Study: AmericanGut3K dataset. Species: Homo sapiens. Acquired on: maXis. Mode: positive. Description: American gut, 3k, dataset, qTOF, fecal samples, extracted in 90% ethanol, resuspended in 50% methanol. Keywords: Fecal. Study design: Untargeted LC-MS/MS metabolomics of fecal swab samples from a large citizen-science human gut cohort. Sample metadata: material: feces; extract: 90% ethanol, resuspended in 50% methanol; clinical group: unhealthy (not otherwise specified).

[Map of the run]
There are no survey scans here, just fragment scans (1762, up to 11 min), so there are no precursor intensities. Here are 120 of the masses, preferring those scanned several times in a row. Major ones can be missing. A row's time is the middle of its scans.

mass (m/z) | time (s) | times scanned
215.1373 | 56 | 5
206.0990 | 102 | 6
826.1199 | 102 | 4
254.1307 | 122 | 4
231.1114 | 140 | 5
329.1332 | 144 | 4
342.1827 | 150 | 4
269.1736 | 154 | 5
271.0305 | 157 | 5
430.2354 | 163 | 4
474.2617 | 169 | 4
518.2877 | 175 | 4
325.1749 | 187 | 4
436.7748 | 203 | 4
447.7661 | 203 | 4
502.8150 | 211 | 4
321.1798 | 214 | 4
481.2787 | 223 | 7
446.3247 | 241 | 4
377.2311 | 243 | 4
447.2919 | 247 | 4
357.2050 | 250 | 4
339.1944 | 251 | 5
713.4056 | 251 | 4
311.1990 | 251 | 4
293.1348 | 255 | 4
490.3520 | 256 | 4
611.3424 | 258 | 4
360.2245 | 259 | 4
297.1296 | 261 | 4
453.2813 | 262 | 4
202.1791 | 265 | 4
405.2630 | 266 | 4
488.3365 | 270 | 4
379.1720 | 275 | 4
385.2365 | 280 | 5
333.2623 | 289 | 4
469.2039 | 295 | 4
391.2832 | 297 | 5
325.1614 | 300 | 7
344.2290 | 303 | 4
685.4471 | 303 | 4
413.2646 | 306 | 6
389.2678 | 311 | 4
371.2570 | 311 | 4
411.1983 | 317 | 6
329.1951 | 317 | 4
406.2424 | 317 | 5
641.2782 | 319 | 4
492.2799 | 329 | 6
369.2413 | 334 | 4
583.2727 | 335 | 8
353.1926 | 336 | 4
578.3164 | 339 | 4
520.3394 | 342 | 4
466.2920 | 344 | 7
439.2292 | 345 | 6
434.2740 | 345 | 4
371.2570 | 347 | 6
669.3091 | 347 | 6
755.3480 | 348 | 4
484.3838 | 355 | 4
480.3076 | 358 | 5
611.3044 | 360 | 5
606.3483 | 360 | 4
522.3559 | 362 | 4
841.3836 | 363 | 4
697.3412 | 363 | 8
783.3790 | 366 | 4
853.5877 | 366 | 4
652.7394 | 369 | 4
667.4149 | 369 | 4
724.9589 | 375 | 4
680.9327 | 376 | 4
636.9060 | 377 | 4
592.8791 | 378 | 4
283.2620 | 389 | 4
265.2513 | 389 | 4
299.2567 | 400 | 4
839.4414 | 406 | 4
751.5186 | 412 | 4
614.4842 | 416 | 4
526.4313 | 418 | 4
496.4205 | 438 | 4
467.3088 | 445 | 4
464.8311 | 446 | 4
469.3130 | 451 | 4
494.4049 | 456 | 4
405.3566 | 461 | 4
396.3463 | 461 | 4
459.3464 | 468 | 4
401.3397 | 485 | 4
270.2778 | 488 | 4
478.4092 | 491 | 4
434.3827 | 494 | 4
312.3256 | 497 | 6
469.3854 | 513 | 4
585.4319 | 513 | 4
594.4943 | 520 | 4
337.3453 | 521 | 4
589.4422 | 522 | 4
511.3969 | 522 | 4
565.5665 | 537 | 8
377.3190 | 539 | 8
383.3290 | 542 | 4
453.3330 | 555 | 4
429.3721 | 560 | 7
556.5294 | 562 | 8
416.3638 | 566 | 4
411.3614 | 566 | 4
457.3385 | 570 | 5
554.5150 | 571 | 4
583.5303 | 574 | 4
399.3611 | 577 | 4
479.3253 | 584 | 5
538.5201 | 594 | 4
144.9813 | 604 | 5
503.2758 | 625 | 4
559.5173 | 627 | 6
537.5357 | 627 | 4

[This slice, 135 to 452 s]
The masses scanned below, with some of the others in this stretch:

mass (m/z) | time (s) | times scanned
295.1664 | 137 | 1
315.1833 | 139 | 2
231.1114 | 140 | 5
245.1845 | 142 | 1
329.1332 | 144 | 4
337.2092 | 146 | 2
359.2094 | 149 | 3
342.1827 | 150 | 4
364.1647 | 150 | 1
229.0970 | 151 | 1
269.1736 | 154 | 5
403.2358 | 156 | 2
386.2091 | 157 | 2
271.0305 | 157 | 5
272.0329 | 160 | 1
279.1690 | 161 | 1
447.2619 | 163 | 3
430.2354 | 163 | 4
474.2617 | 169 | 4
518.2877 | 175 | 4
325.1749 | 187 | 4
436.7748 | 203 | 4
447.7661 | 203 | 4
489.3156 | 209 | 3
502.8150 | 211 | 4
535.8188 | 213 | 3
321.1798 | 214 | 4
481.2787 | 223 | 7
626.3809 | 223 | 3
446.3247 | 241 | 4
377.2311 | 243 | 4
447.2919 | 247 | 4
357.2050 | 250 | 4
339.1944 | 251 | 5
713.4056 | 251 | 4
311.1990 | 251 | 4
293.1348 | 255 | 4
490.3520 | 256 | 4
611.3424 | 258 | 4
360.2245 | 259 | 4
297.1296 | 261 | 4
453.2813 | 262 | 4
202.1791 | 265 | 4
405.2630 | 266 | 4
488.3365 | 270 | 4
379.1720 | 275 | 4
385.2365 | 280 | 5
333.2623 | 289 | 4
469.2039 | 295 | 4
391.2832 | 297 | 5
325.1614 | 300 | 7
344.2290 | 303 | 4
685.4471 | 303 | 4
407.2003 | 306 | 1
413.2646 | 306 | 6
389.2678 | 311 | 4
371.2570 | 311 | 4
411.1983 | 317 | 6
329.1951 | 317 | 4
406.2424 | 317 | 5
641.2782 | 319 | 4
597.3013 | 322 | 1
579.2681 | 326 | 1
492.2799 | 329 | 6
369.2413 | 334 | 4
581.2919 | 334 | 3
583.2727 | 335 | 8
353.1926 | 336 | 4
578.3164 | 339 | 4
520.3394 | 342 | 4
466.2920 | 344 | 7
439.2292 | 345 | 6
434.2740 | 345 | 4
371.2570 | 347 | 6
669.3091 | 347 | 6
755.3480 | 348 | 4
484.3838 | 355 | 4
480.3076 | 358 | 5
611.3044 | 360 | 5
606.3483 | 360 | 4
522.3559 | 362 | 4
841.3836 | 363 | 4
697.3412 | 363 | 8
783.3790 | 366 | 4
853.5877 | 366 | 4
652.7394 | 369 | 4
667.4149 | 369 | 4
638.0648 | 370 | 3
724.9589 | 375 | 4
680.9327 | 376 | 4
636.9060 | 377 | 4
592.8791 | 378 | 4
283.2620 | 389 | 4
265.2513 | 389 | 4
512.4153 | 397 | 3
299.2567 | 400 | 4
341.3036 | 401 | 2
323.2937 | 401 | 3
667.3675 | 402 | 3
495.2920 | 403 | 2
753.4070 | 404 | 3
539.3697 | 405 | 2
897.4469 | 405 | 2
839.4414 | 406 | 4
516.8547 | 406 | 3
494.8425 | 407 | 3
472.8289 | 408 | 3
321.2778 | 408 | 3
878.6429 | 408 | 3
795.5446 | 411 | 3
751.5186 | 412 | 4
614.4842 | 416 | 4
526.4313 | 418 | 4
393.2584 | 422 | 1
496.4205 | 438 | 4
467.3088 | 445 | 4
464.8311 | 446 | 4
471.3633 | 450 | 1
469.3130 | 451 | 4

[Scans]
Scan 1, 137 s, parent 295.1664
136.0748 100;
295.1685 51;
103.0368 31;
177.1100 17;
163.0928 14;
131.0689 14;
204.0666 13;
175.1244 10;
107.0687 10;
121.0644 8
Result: Small ions: 121.0644 C8H9O+, 107.0687 C4H11O3+. No confident formula. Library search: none.

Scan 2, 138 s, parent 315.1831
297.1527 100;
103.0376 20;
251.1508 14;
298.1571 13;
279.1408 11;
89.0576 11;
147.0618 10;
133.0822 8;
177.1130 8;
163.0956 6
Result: Likely magnesium adduct ion: MgC15H31O3S+.

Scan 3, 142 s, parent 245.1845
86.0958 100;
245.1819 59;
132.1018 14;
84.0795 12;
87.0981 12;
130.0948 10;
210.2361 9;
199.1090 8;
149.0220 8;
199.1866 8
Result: Small ions: 86.0958 C5H12N+, 84.0795 C5H10N+. Ranked ion formulas (unconfirmed): C12H25N2O3+ 0.10. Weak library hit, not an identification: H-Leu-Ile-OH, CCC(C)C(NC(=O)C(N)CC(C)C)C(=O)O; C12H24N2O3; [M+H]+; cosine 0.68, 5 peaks.

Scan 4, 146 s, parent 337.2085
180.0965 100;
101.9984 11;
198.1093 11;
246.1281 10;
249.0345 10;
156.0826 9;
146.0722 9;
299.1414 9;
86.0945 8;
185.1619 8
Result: Tentative composition C16H30N2NaO4+. A better scan would help confirm this. Some main peaks are unassigned, so the spectrum may be mixed.

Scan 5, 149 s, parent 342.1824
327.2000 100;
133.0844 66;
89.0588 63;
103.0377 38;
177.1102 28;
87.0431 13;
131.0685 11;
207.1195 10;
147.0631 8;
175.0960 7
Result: Likely magnesium adduct ion: MgC18H28N3S+.

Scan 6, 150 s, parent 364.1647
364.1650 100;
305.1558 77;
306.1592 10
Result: Tentative composition C21H22N3O3+. A better scan would help confirm this.

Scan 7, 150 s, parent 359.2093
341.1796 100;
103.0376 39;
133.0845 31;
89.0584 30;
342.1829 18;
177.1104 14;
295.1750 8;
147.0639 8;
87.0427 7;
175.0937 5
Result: Likely magnesium adduct ion: MgC17H35O4S+.

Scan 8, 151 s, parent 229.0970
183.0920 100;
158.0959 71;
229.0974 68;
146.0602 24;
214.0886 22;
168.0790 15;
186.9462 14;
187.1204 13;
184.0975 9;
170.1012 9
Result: Small ions: 170.1012 C6H12N5O+, 158.0959 C11H12N+. No confident formula. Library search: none.

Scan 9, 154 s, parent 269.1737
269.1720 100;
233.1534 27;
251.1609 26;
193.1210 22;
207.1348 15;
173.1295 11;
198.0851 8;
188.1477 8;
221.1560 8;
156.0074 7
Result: Ion formula C15H25O4+; adduct and structure open. A better scan would help confirm this.

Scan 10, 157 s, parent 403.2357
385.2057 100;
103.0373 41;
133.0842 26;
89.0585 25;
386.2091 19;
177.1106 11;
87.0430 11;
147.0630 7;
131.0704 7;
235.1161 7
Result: Likely magnesium adduct ion: MgC14H36N4O6Na+.

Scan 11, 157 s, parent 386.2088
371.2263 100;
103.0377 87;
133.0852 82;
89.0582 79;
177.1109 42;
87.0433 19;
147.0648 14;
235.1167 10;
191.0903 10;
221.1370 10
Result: Likely magnesium adduct ion: MgC13H34N2O9+.

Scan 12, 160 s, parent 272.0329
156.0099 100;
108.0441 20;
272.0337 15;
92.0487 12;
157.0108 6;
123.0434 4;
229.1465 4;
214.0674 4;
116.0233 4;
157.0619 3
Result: Ranked ion formulas (unconfirmed): C9H10N3O5S+ 0.61. The first would be C9H9N3O5S as [M+H]+. If C9H10N3O5S+: fragments: 156.0099 C6H6NO2S+, 108.0441 C6H6NO+, 92.0487 C6H6N+. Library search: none.

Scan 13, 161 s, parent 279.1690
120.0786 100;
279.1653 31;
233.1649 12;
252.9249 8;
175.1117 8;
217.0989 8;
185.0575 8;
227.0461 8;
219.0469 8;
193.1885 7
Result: Ion formula C15H23N2O3+; adduct and structure open. A better scan would help confirm this.

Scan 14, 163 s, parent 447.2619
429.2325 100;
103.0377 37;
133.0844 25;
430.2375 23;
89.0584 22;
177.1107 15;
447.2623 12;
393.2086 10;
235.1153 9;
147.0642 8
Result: Small ions: 103.0377 C4H7O3+, 89.0584 C4H9O2+. No confident formula. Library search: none.

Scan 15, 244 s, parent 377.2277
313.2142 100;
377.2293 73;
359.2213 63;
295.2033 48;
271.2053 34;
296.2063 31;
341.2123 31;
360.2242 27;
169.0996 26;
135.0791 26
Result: Tentative composition C20H34NaO5+. A better scan would help confirm this.

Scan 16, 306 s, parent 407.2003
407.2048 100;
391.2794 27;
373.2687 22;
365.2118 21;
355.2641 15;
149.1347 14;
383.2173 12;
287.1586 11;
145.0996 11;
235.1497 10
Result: Small ions: 145.0996 C11H13+. No confident formula. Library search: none.

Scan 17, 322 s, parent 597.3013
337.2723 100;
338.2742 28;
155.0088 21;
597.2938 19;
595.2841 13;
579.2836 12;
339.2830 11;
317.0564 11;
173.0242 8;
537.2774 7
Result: Tentatively the lipid LPI 18:2 (C27H49O12P, [M+H]+).
Peaks:
- 155.0088 = C3H8O5P+
- 337.2723 = C21H37O3+
- 537.2774 = C25H46O10P+ (loss of C2H4O2)
- 597.2938 = C27H50O12P+ (precursor)

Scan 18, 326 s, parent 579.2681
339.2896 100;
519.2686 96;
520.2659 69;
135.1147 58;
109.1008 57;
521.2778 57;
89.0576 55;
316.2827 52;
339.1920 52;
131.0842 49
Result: Small ions: 131.0842 C10H11+, 109.1008 C8H13+. No confident formula. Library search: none.

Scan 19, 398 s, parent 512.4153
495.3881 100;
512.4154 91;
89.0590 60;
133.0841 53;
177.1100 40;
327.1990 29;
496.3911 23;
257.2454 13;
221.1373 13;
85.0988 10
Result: Small ions: 89.0590 C4H9O2+. No confident formula. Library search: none.

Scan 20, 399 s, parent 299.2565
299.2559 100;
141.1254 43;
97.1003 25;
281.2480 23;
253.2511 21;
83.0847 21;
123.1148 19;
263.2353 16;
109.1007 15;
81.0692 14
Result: Ion C18H35O3+, likely [M+H]+ of C18H34O3; structure open.
Peaks:
- 81.0692 = C6H9+
- 83.0847 = C6H11+
- 97.1003 = C7H13+
- 109.1007 = C8H13+
- 123.1148 = C9H15+
- 141.1254 = C9H17O+
- 253.2511 = C17H33O+ (loss of CH2O2)
- 263.2353 = C18H31O+ (loss of 2 H2O)
- 299.2559 = C18H35O3+ (precursor)
Structure candidates for C18H34O3 [M+H]+, most likely first:
- 10-Oxooctadecanoic acid, CCCCCCCCC(=O)CCCCCCCCC(=O)O, p=0.26
- FA 18:1+1O, CCCCCCCCC1OC1CCCCCCCC(=O)O, p=0.05
- other, p=0.69

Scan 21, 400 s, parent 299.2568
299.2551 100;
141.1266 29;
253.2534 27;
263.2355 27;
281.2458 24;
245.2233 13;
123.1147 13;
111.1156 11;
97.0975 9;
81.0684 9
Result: Ion C18H35O3+, likely [M+H]+ of C18H34O3; structure open.
Peaks:
- 81.0684 = C6H9+
- 111.1156 = C8H15+
- 123.1147 = C9H15+
- 141.1266 = C9H17O+
- 245.2233 = C18H29+ (loss of 3 H2O)
- 263.2355 = C18H31O+ (loss of 2 H2O)
- 281.2458 = C18H33O2+ (loss of H2O)
- 299.2551 = C18H35O3+ (precursor)
Structure candidates for C18H34O3 [M+H]+, most likely first:
- 10-Oxooctadecanoic acid, CCCCCCCCC(=O)CCCCCCCCC(=O)O, p=0.26
- FA 18:1+1O, CCCCCCCCC1OC1CCCCCCCC(=O)O, p=0.05
- other, p=0.69

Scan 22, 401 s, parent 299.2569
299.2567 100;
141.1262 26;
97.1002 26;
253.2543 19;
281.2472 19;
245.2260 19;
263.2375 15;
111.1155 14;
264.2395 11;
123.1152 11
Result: Ion formula C18H35O3+; adduct and structure open. A better scan would help confirm this.

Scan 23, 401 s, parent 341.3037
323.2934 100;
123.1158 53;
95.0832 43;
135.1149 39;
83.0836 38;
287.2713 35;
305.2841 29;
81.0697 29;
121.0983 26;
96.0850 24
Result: Tentative composition C21H41O3+.

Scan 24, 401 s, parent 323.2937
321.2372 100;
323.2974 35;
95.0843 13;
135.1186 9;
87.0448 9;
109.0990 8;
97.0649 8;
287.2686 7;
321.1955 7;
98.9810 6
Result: Ion formula C21H39O2+; adduct and structure open. A better scan would help confirm this. Some main peaks are unassigned, so the spectrum may be mixed.

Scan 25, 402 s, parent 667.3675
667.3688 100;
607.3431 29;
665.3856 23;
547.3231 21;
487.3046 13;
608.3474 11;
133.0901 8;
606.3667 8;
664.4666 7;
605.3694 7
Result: Precursor loses C2H4O2 to 607.3431. No confident formula. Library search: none.

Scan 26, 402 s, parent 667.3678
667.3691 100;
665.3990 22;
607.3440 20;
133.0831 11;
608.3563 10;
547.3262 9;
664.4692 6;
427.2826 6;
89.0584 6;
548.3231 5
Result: Precursor loses C2H4O2 to 607.3440. Small ions: 89.0584 C4H9O2+. No confident formula. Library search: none.

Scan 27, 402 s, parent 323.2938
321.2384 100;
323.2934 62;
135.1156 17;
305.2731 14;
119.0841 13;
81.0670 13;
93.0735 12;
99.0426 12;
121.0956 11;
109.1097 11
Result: Ion formula C21H39O2+; adduct and structure open. A better scan would help confirm this.

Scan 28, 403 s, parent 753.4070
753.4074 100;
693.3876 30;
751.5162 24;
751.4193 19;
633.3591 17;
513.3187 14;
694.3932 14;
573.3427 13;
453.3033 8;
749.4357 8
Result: No confident formula. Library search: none.

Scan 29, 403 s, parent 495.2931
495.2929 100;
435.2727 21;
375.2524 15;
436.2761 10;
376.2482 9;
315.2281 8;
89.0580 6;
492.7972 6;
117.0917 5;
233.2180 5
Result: Precursor loses C6H12O6 to 315.2281. Small ions: 89.0580 C4H9O2+. No confident formula. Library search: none.

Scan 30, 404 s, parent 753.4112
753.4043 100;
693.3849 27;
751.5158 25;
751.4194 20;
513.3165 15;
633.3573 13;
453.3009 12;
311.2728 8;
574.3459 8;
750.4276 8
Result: Precursor loses C2H4O2 to 693.3849. No confident formula. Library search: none.

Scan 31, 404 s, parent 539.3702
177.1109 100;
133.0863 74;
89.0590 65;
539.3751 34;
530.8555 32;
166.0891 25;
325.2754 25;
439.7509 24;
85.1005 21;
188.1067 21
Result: Small ions: 89.0590 C4H9O2+, 85.1005 C6H13+. No confident formula. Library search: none.

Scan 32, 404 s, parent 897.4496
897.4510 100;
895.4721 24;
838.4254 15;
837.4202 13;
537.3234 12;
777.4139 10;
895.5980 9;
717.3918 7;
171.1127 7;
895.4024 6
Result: Precursor loses C2H4O2 to 837.4202. No confident formula. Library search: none.

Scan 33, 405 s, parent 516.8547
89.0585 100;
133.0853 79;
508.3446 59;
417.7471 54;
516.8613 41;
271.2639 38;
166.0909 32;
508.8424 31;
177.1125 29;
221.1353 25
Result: Small ions: 133.0853 C6H13O3+, 89.0585 C4H9O2+. No confident formula. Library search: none.

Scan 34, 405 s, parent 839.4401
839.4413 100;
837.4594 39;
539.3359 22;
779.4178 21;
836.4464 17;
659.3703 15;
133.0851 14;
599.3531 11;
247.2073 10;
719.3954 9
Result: Precursor loses C6H12O6 to 659.3703. Small ions: 133.0851 C6H13O3+. No confident formula. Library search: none.

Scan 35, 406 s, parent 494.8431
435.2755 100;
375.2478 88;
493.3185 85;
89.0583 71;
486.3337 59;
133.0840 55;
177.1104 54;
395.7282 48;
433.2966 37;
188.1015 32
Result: Small ions: 89.0583 C4H9O2+. No confident formula. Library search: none.

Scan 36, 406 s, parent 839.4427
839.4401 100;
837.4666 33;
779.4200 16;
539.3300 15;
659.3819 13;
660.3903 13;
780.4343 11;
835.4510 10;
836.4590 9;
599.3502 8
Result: No confident formula. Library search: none.

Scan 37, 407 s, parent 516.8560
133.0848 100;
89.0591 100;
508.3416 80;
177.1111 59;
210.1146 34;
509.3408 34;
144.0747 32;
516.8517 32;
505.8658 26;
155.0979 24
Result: Small ions: 144.0747 C5H10N3O2+, 89.0591 C4H9O2+. No confident formula. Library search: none.

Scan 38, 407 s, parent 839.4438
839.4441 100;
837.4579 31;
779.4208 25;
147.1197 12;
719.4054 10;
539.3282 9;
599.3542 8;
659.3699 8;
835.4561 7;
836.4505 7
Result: No confident formula. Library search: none.

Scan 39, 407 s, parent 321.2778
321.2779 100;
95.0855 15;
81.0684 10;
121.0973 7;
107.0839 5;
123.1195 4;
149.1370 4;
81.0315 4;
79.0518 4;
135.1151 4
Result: Ion formula C21H37O2+; adduct and structure open.

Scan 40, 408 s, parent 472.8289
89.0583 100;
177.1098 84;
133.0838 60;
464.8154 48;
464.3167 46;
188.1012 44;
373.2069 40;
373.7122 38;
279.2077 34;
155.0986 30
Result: Small ions: 89.0583 C4H9O2+. No confident formula. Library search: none.

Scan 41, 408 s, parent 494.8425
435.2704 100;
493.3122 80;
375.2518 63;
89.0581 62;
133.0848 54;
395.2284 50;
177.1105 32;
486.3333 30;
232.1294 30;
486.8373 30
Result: Small ions: 89.0581 C4H9O2+. No confident formula. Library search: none.

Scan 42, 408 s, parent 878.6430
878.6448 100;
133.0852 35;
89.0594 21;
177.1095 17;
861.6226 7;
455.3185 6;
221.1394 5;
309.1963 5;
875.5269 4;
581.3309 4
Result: Small ions: 133.0852 C6H13O3+, 89.0594 C4H9O2+. No confident formula. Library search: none.

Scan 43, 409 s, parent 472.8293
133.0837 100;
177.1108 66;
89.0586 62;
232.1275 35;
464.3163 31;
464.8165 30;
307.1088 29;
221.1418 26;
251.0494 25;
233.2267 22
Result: Small ions: 89.0586 C4H9O2+. No confident formula. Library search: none.

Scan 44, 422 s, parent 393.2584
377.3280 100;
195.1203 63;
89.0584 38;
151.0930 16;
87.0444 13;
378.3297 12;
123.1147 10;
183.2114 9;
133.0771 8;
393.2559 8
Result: Small ions: 89.0584 C4H9O2+. No confident formula. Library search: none.

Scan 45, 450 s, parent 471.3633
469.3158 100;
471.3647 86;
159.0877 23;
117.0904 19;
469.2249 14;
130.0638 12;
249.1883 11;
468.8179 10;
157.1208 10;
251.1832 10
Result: Small ions: 130.0638 C9H8N+, 117.0904 C6H13O2+. No confident formula. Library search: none.

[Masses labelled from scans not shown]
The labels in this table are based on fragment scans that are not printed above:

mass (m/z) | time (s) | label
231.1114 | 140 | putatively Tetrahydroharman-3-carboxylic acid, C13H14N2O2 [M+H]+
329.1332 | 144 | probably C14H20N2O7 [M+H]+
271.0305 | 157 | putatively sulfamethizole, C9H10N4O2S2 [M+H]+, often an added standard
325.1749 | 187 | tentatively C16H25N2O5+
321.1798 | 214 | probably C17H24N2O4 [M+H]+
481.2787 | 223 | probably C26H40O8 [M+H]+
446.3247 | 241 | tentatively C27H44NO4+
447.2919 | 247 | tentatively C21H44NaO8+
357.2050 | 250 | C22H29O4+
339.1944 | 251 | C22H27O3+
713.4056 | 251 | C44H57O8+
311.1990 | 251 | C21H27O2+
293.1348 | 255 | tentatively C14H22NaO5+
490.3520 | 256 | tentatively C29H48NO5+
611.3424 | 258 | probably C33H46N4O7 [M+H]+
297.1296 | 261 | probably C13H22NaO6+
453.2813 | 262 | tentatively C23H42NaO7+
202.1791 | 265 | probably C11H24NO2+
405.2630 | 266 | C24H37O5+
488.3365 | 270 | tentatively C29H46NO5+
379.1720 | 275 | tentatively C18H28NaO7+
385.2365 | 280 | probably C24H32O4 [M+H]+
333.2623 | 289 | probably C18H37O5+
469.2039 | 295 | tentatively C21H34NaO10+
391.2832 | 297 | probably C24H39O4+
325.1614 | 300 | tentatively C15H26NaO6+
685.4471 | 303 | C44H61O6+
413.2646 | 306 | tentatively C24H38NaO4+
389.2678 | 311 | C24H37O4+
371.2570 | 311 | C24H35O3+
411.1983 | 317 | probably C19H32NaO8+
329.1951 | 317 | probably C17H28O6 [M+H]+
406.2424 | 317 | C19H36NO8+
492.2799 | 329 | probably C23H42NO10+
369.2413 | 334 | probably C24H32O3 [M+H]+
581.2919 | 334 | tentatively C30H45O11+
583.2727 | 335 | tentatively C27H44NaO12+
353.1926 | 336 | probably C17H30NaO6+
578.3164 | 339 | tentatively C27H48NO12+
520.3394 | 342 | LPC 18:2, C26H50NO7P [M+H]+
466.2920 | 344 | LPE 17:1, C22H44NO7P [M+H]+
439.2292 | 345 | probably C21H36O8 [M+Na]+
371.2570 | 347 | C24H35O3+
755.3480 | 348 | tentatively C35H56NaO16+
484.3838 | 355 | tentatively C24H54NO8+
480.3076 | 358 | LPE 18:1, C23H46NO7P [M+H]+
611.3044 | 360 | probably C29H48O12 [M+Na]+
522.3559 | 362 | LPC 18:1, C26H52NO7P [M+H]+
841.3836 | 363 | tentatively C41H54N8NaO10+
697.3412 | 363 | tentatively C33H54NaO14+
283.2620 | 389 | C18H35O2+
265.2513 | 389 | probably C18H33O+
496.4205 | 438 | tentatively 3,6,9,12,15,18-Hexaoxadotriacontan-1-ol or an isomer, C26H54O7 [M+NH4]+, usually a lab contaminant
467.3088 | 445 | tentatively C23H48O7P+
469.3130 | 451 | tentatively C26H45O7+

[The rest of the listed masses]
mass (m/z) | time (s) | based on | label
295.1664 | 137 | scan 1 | no label
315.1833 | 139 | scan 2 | probably a magnesium adduct ion, in a PEG-type series, so probably a contaminant
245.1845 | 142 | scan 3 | no label
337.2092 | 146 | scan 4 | tentatively C16H30N2NaO4+ (the spectrum may be mixed)
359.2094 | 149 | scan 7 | probably a magnesium adduct ion, in a PEG-type series, so probably a contaminant
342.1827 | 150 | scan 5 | probably a magnesium adduct ion, in a PEG-type series, so probably a contaminant
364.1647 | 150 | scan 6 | tentatively C21H22N3O3+
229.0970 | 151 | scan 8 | no label
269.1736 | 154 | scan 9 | probably C15H25O4+
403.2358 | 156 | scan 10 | probably a magnesium adduct ion, in a PEG-type series, so probably a contaminant
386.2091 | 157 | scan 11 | probably a magnesium adduct ion, in a PEG-type series, so probably a contaminant
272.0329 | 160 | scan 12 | no label
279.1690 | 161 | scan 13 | probably C15H23N2O3+
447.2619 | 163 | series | probably a PEG-type polymer or detergent, one of a series with steps of C2H4O
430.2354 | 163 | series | probably a PEG-type polymer or detergent, one of a series with steps of C2H4O
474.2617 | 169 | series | probably a PEG-type polymer or detergent, one of a series with steps of C2H4O
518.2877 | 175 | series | probably a PEG-type polymer or detergent, one of a series with steps of C2H4O
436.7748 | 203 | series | probably a PEG-type polymer or detergent, one of a series with steps of C2H4O
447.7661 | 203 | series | probably a PEG-type polymer or detergent, one of a series with steps of C2H4O
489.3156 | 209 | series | probably a PEG-type polymer or detergent, one of a series with steps of C2H4O
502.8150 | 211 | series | probably a PEG-type polymer or detergent, one of a series with steps of C2H4O
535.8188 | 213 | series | probably a PEG-type polymer or detergent, one of a series with steps of C2H4O
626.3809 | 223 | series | probably a PEG-type polymer or detergent, one of a series with steps of C2H4O
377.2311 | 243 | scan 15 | tentatively C20H34NaO5+
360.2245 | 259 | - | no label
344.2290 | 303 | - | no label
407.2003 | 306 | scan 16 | no label
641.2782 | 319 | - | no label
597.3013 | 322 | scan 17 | tentatively LPI 18:2, C27H49O12P [M+H]+
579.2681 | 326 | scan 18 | no label
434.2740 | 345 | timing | probably [M+NH4]+ of the molecule that gives 439.2292 (C21H36O8)
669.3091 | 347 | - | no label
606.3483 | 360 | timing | probably [M+NH4]+ of the molecule that gives 611.3044 (C29H48O12)
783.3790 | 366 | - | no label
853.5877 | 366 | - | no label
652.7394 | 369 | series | probably a PEG-type polymer or detergent, one of a series with steps of C2H4O
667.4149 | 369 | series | probably a PEG-type polymer or detergent, one of a series with steps of C2H4O
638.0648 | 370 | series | probably a PEG-type polymer or detergent, one of a series with steps of C2H4O
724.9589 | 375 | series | probably a PEG-type polymer or detergent, one of a series with steps of C2H4O
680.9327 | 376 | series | probably a PEG-type polymer or detergent, one of a series with steps of C2H4O
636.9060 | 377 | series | probably a PEG-type polymer or detergent, one of a series with steps of C2H4O
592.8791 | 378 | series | probably a PEG-type polymer or detergent, one of a series with steps of C2H4O
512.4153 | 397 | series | probably a PEG-type polymer or detergent, one of a series with steps of C2H4O
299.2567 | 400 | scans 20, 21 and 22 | probably C18H34O3 [M+H]+
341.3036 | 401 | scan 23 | tentatively C21H41O3+
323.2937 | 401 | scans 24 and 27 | probably C21H39O2+ (the spectrum may be mixed)
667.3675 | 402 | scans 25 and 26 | no label
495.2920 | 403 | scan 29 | no label
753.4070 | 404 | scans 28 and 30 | no label
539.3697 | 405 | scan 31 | no label
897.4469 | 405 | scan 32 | no label
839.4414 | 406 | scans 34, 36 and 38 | no label
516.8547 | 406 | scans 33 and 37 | no label
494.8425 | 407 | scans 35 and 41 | no label
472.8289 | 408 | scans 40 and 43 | no label
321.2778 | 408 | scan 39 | probably C21H37O2+
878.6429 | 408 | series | probably a PEG-type polymer or detergent, one of a series with steps of C2H4O
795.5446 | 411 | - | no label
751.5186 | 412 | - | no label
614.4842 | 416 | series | probably a PEG-type polymer or detergent, one of a series with steps of C2H4O
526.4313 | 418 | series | probably a PEG-type polymer or detergent, one of a series with steps of C2H4O
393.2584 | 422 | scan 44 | no label
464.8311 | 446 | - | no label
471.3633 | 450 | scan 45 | no label

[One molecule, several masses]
- At 345 s, 2 masses probably come from one molecule, C21H36O8: 439.2292 [M+Na]+ and 434.2740 [M+NH4]+.
- At 360 s, 2 masses probably come from one molecule, C29H48O12: 611.3044 [M+Na]+ and 606.3483 [M+NH4]+.